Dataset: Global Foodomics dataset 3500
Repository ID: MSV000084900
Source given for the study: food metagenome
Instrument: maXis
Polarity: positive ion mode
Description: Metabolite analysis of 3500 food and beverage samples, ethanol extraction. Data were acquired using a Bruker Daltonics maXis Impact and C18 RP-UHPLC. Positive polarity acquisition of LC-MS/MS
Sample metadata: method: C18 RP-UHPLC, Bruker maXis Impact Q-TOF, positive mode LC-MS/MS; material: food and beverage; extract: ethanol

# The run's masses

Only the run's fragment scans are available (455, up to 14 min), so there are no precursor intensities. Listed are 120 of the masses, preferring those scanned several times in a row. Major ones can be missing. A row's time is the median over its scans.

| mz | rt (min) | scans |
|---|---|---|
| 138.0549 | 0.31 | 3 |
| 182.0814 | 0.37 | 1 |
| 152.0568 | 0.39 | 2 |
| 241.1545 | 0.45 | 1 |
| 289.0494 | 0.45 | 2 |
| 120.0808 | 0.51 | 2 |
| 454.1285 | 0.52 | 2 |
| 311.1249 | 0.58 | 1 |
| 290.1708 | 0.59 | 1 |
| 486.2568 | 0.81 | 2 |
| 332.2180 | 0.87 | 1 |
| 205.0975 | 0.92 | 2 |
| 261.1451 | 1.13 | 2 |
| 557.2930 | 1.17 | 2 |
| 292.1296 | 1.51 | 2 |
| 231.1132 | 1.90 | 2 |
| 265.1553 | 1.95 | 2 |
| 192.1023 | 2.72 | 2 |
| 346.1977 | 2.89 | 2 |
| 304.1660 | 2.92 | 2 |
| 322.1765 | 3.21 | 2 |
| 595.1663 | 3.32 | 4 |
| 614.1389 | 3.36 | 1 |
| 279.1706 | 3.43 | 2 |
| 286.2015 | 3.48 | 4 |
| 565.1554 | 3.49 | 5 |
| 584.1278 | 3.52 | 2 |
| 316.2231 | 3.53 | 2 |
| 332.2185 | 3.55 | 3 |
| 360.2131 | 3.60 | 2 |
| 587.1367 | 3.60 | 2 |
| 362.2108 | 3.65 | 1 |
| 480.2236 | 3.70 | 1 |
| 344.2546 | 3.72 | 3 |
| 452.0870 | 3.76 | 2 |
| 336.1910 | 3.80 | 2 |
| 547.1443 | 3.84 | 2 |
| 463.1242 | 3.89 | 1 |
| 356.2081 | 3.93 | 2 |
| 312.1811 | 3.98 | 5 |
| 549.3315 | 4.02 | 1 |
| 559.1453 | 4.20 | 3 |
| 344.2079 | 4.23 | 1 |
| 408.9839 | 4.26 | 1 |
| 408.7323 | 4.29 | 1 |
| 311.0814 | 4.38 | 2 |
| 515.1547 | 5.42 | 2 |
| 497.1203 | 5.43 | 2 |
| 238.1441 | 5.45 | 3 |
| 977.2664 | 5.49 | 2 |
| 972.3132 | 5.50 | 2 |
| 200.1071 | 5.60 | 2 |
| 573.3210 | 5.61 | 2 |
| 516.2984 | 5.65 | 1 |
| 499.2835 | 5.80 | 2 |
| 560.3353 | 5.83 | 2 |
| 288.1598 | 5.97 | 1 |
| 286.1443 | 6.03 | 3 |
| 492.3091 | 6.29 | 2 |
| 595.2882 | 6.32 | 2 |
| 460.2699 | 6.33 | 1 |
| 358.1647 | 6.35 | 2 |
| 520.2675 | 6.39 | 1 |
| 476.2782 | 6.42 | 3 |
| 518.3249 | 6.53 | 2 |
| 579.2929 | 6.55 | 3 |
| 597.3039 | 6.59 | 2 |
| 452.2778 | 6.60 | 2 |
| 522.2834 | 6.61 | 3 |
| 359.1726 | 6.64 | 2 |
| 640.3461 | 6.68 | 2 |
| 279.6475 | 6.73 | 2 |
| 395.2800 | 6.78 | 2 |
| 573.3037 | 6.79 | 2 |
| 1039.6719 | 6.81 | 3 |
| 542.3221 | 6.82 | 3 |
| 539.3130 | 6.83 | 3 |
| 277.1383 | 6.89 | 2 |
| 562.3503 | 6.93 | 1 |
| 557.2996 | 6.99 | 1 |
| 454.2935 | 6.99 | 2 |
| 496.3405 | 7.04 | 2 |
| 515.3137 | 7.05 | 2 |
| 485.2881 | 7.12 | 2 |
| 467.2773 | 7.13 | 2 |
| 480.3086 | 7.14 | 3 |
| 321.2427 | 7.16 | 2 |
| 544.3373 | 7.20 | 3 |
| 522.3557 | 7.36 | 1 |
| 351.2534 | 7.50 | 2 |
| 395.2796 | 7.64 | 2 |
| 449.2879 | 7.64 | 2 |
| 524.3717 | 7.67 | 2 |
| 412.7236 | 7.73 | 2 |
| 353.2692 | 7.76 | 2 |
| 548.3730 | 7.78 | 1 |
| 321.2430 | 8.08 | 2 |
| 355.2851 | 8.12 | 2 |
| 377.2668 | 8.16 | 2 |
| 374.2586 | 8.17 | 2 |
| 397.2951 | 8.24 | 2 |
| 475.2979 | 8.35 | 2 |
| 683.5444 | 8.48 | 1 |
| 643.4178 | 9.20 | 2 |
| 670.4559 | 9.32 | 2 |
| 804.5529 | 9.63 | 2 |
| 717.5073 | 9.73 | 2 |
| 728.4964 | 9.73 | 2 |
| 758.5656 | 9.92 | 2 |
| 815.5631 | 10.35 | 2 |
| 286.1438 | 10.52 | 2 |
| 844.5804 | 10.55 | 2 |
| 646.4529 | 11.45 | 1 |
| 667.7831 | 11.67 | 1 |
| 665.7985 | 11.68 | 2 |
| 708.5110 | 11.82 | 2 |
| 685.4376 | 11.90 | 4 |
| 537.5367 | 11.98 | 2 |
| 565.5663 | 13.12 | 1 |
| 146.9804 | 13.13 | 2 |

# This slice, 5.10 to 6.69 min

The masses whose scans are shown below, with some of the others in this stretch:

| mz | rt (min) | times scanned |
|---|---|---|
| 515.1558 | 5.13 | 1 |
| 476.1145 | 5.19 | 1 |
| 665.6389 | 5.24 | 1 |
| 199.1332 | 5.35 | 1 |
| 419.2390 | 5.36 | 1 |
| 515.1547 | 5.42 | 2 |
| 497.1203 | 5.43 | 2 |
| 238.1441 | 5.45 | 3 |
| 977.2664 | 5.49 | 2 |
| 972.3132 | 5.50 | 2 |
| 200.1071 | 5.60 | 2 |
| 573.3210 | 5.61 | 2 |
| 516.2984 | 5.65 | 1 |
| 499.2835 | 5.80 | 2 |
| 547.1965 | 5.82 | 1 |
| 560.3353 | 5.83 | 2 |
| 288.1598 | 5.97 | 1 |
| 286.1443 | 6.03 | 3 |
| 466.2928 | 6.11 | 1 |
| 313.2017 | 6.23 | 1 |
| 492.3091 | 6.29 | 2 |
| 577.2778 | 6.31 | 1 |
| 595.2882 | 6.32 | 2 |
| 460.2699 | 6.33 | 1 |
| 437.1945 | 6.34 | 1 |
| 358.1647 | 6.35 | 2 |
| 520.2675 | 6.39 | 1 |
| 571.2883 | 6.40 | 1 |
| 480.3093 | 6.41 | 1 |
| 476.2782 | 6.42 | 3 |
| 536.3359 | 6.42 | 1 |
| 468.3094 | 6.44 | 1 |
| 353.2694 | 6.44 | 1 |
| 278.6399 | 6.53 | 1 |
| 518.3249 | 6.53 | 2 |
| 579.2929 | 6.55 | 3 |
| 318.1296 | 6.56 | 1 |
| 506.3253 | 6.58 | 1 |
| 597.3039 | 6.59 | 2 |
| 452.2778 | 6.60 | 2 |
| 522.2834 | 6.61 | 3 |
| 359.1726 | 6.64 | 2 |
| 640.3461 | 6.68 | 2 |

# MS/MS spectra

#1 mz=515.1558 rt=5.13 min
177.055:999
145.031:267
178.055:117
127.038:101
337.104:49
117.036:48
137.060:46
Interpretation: Likely formula C26H26O11 ([M+H]+, ion C26H27O11+). Likely class: Cinnamic acids and derivatives.
Fragment ions: 127.038 = C6H7O3+; 137.060 = C8H9O2+; 177.055 = C10H9O3+
Ranked candidates for C26H28O12 [M+H-H2O]+: COc1cc(C=CC(=O)OC2C(O)C(O)C(O)C(OC(=O)C=Cc3ccc(O)c(OC)c3)C2O)ccc1O 0.09; COc1cc(C=CC(=O)OC2C(O)C(O)C(OC(=O)C=Cc3ccc(O)c(OC)c3)C(O)C2O)ccc1O 0.06; none of these 0.85

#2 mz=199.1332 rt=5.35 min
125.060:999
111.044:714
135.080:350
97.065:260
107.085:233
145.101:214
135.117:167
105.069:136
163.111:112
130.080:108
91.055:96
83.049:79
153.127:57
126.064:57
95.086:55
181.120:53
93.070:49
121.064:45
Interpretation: Likely formula C11H18O3 ([M+H]+, ion C11H19O3+).
Fragment ions: 83.049 = C5H7O+ (C6H12O2 lost); 91.055 = C7H7+; 93.070 = C7H9+ (C4H10O3 lost); 95.086 = C7H11+ (C4H8O3 lost); 97.065 = C6H9O+ (C5H10O2 lost); 105.069 = C8H9+; 107.085 = C8H11+ (C3H8O3 lost); 111.044 = C6H7O2+ (C5H12O lost); 121.064 = C8H9O+; 125.060 = C7H9O2+ (C4H10O lost); 135.080 = C9H11O+; 135.117 = C10H15+ (CH2O2 + H2O lost); 145.101 = C11H13+ (3 H2O lost); 153.127 = C10H17O+ (CH2O2 lost); 163.111 = C11H15O+ (2 H2O lost)

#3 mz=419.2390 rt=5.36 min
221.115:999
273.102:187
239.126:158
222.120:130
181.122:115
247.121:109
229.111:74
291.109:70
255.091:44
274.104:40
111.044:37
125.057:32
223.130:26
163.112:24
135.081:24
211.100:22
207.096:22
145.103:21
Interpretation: The ion is C22H36NaO6+.
Fragment ions: 181.122 = C11H17O2+; 221.115 = C11H18NaO3+ (C11H18O3 lost); 239.126 = C11H20NaO4+ (C11H16O2 lost)

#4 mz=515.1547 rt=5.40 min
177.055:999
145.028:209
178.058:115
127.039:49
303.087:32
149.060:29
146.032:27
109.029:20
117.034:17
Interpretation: Likely formula C26H26O11 ([M+H]+, ion C26H27O11+). Likely class: Cinnamic acids and derivatives.
Fragment ions: 127.039 = C6H7O3+; 145.028 = C9H5O2+; 177.055 = C10H9O3+
Ranked candidates for C26H28O12 [M+H-H2O]+: COc1cc(C=CC(=O)OC2C(O)C(O)C(O)C(OC(=O)C=Cc3ccc(O)c(OC)c3)C2O)ccc1O 0.09; COc1cc(C=CC(=O)OC2C(O)C(O)C(OC(=O)C=Cc3ccc(O)c(OC)c3)C(O)C2O)ccc1O 0.06; none of these 0.85

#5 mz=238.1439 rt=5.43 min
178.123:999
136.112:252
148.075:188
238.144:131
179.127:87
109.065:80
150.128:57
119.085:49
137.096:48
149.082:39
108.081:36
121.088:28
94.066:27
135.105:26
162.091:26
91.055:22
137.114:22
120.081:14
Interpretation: Likely formula C13H19NO3 ([M+H]+, ion C13H20NO3+).
Fragment ions: 109.065 = C7H9O+ (C6H11NO2 lost); 119.085 = C9H11+ (C4H9NO3 lost); 136.112 = C9H14N+ (C4H6O3 lost); 137.096 = C9H13O+ (C4H7NO2 lost); 148.075 = C9H10NO+ (C4H10O2 lost); 150.128 = C10H16N+ (C3H4O3 lost); 178.123 = C11H16NO+ (C2H4O2 lost); 238.144 = precursor

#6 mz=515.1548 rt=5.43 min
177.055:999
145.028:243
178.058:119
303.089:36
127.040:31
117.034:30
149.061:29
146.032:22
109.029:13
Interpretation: Likely formula C26H26O11 ([M+H]+, ion C26H27O11+). Likely class: Cinnamic acids and derivatives.
Fragment ions: 145.028 = C9H5O2+; 177.055 = C10H9O3+
Ranked candidates for C26H28O12 [M+H-H2O]+: COc1cc(C=CC(=O)OC2C(O)C(O)C(O)C(OC(=O)C=Cc3ccc(O)c(OC)c3)C2O)ccc1O 0.09; COc1cc(C=CC(=O)OC2C(O)C(O)C(OC(=O)C=Cc3ccc(O)c(OC)c3)C(O)C2O)ccc1O 0.06; none of these 0.85

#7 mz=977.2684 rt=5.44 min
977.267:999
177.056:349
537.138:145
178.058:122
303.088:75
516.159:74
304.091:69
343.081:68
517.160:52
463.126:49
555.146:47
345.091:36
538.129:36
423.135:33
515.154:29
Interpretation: The ion is C46H50NaO22+. Another ion of the same compound would help confirm this.

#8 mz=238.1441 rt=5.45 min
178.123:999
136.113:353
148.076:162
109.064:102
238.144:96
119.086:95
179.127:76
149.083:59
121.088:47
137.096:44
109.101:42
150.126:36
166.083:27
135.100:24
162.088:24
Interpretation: Likely formula C13H19NO3 ([M+H]+, ion C13H20NO3+).
Fragment ions: 109.101 = C8H13+ (C5H7NO3 lost); 119.086 = C9H11+ (C4H9NO3 lost); 136.113 = C9H14N+ (C4H6O3 lost); 137.096 = C9H13O+ (C4H7NO2 lost); 148.076 = C9H10NO+ (C4H10O2 lost); 178.123 = C11H16NO+ (C2H4O2 lost); 238.144 = precursor

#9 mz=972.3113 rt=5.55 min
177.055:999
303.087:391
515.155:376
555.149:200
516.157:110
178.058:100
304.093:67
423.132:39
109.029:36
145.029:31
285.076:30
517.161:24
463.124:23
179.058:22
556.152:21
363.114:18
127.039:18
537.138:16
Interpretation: Likely formula C46H50O22 ([M+NH4]+, ion C46H54NO22+). Likely class: Carboxylic acids and derivatives.
Fragment ions: 177.055 = C10H9O3+; 303.087 = C16H15O6+; 515.155 = C26H27O11+; 555.149 = C28H27O12+
Ranked candidates for C46H50O22 [M+NH4]+: COc1cc(C=CC(=O)OCC2OC(CO)(OC3OC(COC(C)=O)C(OC(=O)C=Cc4ccc(O)c(OC)c4)C(O)C3OC(C)=O)C(OC(=O)C=Cc3ccc(O)c(OC)c3)C2O)ccc1O (in silico) 0.13; COc1cc(C=CC(=O)OCC2OC(COC(=O)C=Cc3ccc(O)c(OC)c3)(OC3OC(COC(C)=O)C(O)C(O)C3OC(C)=O)C(OC(=O)C=Cc3ccc(O)c(OC)c3)C2O)ccc1O 0.10; COc1cc(C=CC(=O)OCC2OC(CO)(OC3OC(COC(=O)C=Cc4ccc(O)c(OC)c4)C(OC(C)=O)C(O)C3OC(C)=O)C(OC(=O)C=Cc3ccc(O)c(OC)c3)C2O)ccc1O (in silico) 0.05; none of these 0.72

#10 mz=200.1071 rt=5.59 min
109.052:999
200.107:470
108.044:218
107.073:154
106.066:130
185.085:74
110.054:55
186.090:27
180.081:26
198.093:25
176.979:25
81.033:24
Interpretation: [M+H]+ of C13H13NO; a weak lead is 3-(4-methylanilino)phenol, Cc1ccc(Nc2cccc(O)c2)cc1 or something close to it. Likely class: Benzene and substituted derivatives.
Fragment ions: 106.066 = C7H8N+ (C6H6O lost); 107.073 = C7H9N+•; 108.044 = C6H6NO+ (C7H8 lost); 109.052 = C6H7NO+•; 200.107 = precursor

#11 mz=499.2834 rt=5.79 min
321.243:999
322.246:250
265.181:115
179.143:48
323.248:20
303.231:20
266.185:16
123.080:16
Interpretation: Ranked ion formulas (unconfirmed): C25H43N2O6S+, score 0.20. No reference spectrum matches.

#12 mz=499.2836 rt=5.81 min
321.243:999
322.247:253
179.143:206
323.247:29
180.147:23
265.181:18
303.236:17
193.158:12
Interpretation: Ranked ion formulas (unconfirmed): C25H43N2O6S+, score 0.44. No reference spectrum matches.

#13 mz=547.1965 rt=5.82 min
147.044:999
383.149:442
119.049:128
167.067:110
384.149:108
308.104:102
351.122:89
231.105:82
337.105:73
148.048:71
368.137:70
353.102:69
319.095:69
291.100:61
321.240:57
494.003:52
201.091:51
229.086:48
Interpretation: Likely formula C31H30O9 ([M+H]+, ion C31H31O9+).
Fragment ions: 119.049 = C8H7O+; 147.044 = C9H7O2+; 201.091 = C13H13O2+; 229.086 = C14H13O3+; 308.104 = C19H16O4+•; 351.122 = C21H19O5+ (C10H12O4 lost); 353.102 = C20H17O6+ (C11H14O3 lost); 383.149 = C22H23O6+ (C9H8O3 lost)

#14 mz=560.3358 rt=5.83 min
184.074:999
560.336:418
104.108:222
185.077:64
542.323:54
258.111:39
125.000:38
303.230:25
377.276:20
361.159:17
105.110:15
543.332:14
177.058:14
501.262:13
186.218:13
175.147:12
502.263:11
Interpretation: Likely formula C28H50NO8P ([M+H]+, ion C28H51NO8P+). Likely class: Glycerophospholipids.
Fragment ions: 104.108 = C5H14NO+; 184.074 = C5H15NO4P+; 542.323 = C28H49NO7P+ (H2O lost); 560.336 = precursor

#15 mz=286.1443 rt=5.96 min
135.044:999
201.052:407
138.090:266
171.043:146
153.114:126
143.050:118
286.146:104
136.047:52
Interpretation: The ion is C17H20NO3+. This scan alone may not settle the call.
Fragment ions: 135.044 = C8H7O2+ (C9H13NO lost); 143.050 = C10H7O+ (C7H13NO2 lost); 171.043 = C11H7O2+ (C6H13NO lost); 286.146 = precursor

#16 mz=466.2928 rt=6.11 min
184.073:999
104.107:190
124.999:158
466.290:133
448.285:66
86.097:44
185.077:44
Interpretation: lysophosphatidylcholine; LPC 14:1; C22H44NO7P; [M+H]+.
Fragment ions: 86.097 = C5H12N+; 104.107 = C5H14NO+; 184.073 = C5H15NO4P+; 466.290 = precursor

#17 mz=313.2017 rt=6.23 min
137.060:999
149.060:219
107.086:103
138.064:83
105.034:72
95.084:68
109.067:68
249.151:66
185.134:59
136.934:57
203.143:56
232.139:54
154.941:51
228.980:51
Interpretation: Ion formula probably C17H29O5+.
Fragment ions: 105.034 = C7H5O+; 107.086 = C8H11+; 137.060 = C8H9O2+ (C9H20O3 lost); 149.060 = C9H9O2+; 185.134 = C14H17+; 203.143 = C14H19O+

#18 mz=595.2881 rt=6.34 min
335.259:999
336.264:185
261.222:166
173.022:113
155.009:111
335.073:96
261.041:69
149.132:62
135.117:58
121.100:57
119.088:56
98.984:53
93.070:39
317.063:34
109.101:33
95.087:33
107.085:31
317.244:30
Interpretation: Likely the lipid LPI 18:3 (C27H47O12P, [M+H]+).
Fragment ions: 98.984 = H4O4P+; 135.117 = C10H15+; 149.132 = C11H17+; 261.222 = C18H29O+; 335.073 = C9H20O11P+; 335.259 = C21H35O3+

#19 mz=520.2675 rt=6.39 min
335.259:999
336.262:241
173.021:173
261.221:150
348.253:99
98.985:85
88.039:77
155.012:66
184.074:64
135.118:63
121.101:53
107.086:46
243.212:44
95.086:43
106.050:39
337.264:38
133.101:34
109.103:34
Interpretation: The ion is C24H43NO9P+. Likely class: Glycerophospholipids.
Fragment ions: 88.039 = C3H6NO2+; 95.086 = C7H11+; 98.985 = H4O4P+; 107.086 = C8H11+; 121.101 = C9H13+; 173.021 = C3H10O6P+; 184.074 = C5H15NO4P+; 261.221 = C18H29O+; 335.259 = C21H35O3+ (C3H8NO6P lost); 348.253 = C21H34NO3+ (C3H9O6P lost)

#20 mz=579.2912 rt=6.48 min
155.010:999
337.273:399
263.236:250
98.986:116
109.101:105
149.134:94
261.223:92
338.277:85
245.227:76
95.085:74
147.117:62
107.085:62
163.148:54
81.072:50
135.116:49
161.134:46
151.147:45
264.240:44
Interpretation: Ion formula probably C27H48O11P+. Likely class: Glycerophospholipids.
Fragment ions: 107.085 = C8H11+; 109.101 = C8H13+; 135.116 = C10H15+; 147.117 = C11H15+; 155.010 = C3H8O5P+; 163.148 = C12H19+; 245.227 = C18H29+; 263.236 = C18H31O+; 337.273 = C21H37O3+

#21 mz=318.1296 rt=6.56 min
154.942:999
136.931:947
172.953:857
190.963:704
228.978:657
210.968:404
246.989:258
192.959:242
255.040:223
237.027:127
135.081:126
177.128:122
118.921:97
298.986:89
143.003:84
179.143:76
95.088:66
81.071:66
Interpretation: Small ions: 135.081 C9H11O+. No confident formula. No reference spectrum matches.

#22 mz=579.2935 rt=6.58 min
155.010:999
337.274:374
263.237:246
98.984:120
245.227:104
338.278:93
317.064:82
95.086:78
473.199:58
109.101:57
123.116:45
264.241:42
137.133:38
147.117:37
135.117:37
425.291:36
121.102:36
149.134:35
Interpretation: Ion formula probably C27H48O11P+. Likely class: Glycerophospholipids.
Fragment ions: 95.086 = C7H11+; 98.984 = H4O4P+; 109.101 = C8H13+; 123.116 = C9H15+; 155.010 = C3H8O5P+; 245.227 = C18H29+; 263.237 = C18H31O+; 317.064 = C9H18O10P+; 337.274 = C21H37O3+

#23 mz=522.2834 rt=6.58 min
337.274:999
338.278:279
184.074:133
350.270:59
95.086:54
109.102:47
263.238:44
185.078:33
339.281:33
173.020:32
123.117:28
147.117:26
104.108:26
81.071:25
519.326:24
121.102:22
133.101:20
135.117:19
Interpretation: Tentatively the lipid LPS 18:2 (C24H44NO9P, [M+H]+).
Fragment ions: 95.086 = C7H11+; 109.102 = C8H13+; 184.074 = C5H15NO4P+; 263.238 = C18H31O+; 337.274 = C21H37O3+ (C3H8NO6P lost); 350.270 = C21H36NO3+ (C3H9O6P lost)

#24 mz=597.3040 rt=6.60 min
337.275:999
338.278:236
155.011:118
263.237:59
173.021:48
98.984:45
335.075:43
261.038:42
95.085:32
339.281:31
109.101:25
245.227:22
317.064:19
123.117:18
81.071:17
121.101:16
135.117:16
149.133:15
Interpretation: Tentatively the lipid LPI 18:2 (C27H49O12P, [M+H]+).
Fragment ions: 98.984 = H4O4P+; 155.011 = C3H8O5P+; 173.021 = C3H10O6P+; 261.038 = C6H14O9P+; 263.237 = C18H31O+; 335.075 = C9H20O11P+; 337.275 = C21H37O3+

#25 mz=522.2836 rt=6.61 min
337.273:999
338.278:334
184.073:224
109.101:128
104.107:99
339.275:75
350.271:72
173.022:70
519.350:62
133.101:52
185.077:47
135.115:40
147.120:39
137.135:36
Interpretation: Tentatively the lipid LPS 18:2 (C24H44NO9P, [M+H]+).
Fragment ions: 104.107 = C5H14NO+; 109.101 = C8H13+; 133.101 = C10H13+; 173.022 = C3H10O6P+; 184.073 = C5H15NO4P+; 337.273 = C21H37O3+ (C3H8NO6P lost)

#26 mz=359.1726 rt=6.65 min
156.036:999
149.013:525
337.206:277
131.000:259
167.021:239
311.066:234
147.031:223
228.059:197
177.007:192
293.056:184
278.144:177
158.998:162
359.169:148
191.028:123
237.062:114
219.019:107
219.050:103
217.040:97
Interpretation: Ion formula probably C21H24N2NaO2+. Another ion of the same compound would help confirm this. Much of the strong signal is not assigned to this ion.

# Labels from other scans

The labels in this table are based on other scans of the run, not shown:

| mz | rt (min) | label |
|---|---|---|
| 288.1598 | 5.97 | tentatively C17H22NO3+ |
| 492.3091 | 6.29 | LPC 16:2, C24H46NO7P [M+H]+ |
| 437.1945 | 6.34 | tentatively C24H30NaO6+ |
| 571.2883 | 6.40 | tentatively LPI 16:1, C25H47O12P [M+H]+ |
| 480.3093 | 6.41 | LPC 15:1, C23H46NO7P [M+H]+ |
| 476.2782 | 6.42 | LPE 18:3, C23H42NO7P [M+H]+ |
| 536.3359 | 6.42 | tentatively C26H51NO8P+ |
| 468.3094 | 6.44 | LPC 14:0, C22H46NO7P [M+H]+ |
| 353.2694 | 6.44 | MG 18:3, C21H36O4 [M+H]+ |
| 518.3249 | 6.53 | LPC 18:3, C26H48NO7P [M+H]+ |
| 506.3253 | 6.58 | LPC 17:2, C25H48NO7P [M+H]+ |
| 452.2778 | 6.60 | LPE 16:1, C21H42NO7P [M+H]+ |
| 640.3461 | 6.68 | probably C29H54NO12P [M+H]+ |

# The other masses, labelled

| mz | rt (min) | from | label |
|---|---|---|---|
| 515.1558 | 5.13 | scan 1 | probably C26H26O11 [M+H]+ |
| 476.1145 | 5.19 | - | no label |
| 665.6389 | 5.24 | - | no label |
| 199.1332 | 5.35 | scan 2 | probably C11H18O3 [M+H]+ |
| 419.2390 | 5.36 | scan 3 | C22H36NaO6+ |
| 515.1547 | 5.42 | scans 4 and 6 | probably C26H26O11 [M+H]+ |
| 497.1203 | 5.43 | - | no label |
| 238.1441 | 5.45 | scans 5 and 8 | probably C13H19NO3 [M+H]+ |
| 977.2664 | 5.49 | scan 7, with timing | probably [M+Na]+ of the molecule that gives 972.3132 (C46H50O22) |
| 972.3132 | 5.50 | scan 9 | probably C46H50O22 [M+NH4]+ |
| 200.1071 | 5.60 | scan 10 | tentatively 3-(4-methylanilino)phenol or an isomer, C13H13NO [M+H]+ |
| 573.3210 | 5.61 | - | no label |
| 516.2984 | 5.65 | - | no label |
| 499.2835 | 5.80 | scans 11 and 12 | no label |
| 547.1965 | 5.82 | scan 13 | probably C31H30O9 [M+H]+ |
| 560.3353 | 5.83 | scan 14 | probably C28H50NO8P [M+H]+ |
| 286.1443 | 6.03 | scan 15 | probably C17H20NO3+ |
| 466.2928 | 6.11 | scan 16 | LPC 14:1, C22H44NO7P [M+H]+ |
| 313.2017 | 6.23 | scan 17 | tentatively C17H29O5+ |
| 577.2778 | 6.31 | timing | probably [M+H-H2O]+ of the molecule that gives 595.2882 (likely LPI 18:3) |
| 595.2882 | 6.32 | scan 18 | likely LPI 18:3, C27H47O12P [M+H]+ |
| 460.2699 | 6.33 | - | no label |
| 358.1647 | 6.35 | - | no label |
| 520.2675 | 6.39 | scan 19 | C24H43NO9P+ |
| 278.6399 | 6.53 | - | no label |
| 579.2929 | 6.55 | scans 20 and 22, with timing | probably [M+H-H2O]+ of the molecule that gives 597.3039 (tentatively LPI 18:2) |
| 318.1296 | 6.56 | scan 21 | no label |
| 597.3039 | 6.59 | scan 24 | tentatively LPI 18:2, C27H49O12P [M+H]+ |
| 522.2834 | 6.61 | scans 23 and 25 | tentatively LPS 18:2, C24H44NO9P [M+H]+ |
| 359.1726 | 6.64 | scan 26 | tentatively C21H24N2NaO2+ (the spectrum may be mixed) |

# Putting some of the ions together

- At 5.50 min, 2 masses probably come from one molecule, C46H50O22: 972.3132 [M+NH4]+ and 977.2664 [M+Na]+.
- At 6.32 min, 2 masses probably come from one molecule, likely LPI 18:3 (C27H47O12P): 595.2882 [M+H]+ and 577.2778 [M+H-H2O]+.
- At 6.59 min, 2 masses probably come from one molecule, tentatively LPI 18:2 (C27H49O12P): 597.3039 [M+H]+ and 579.2929 [M+H-H2O]+.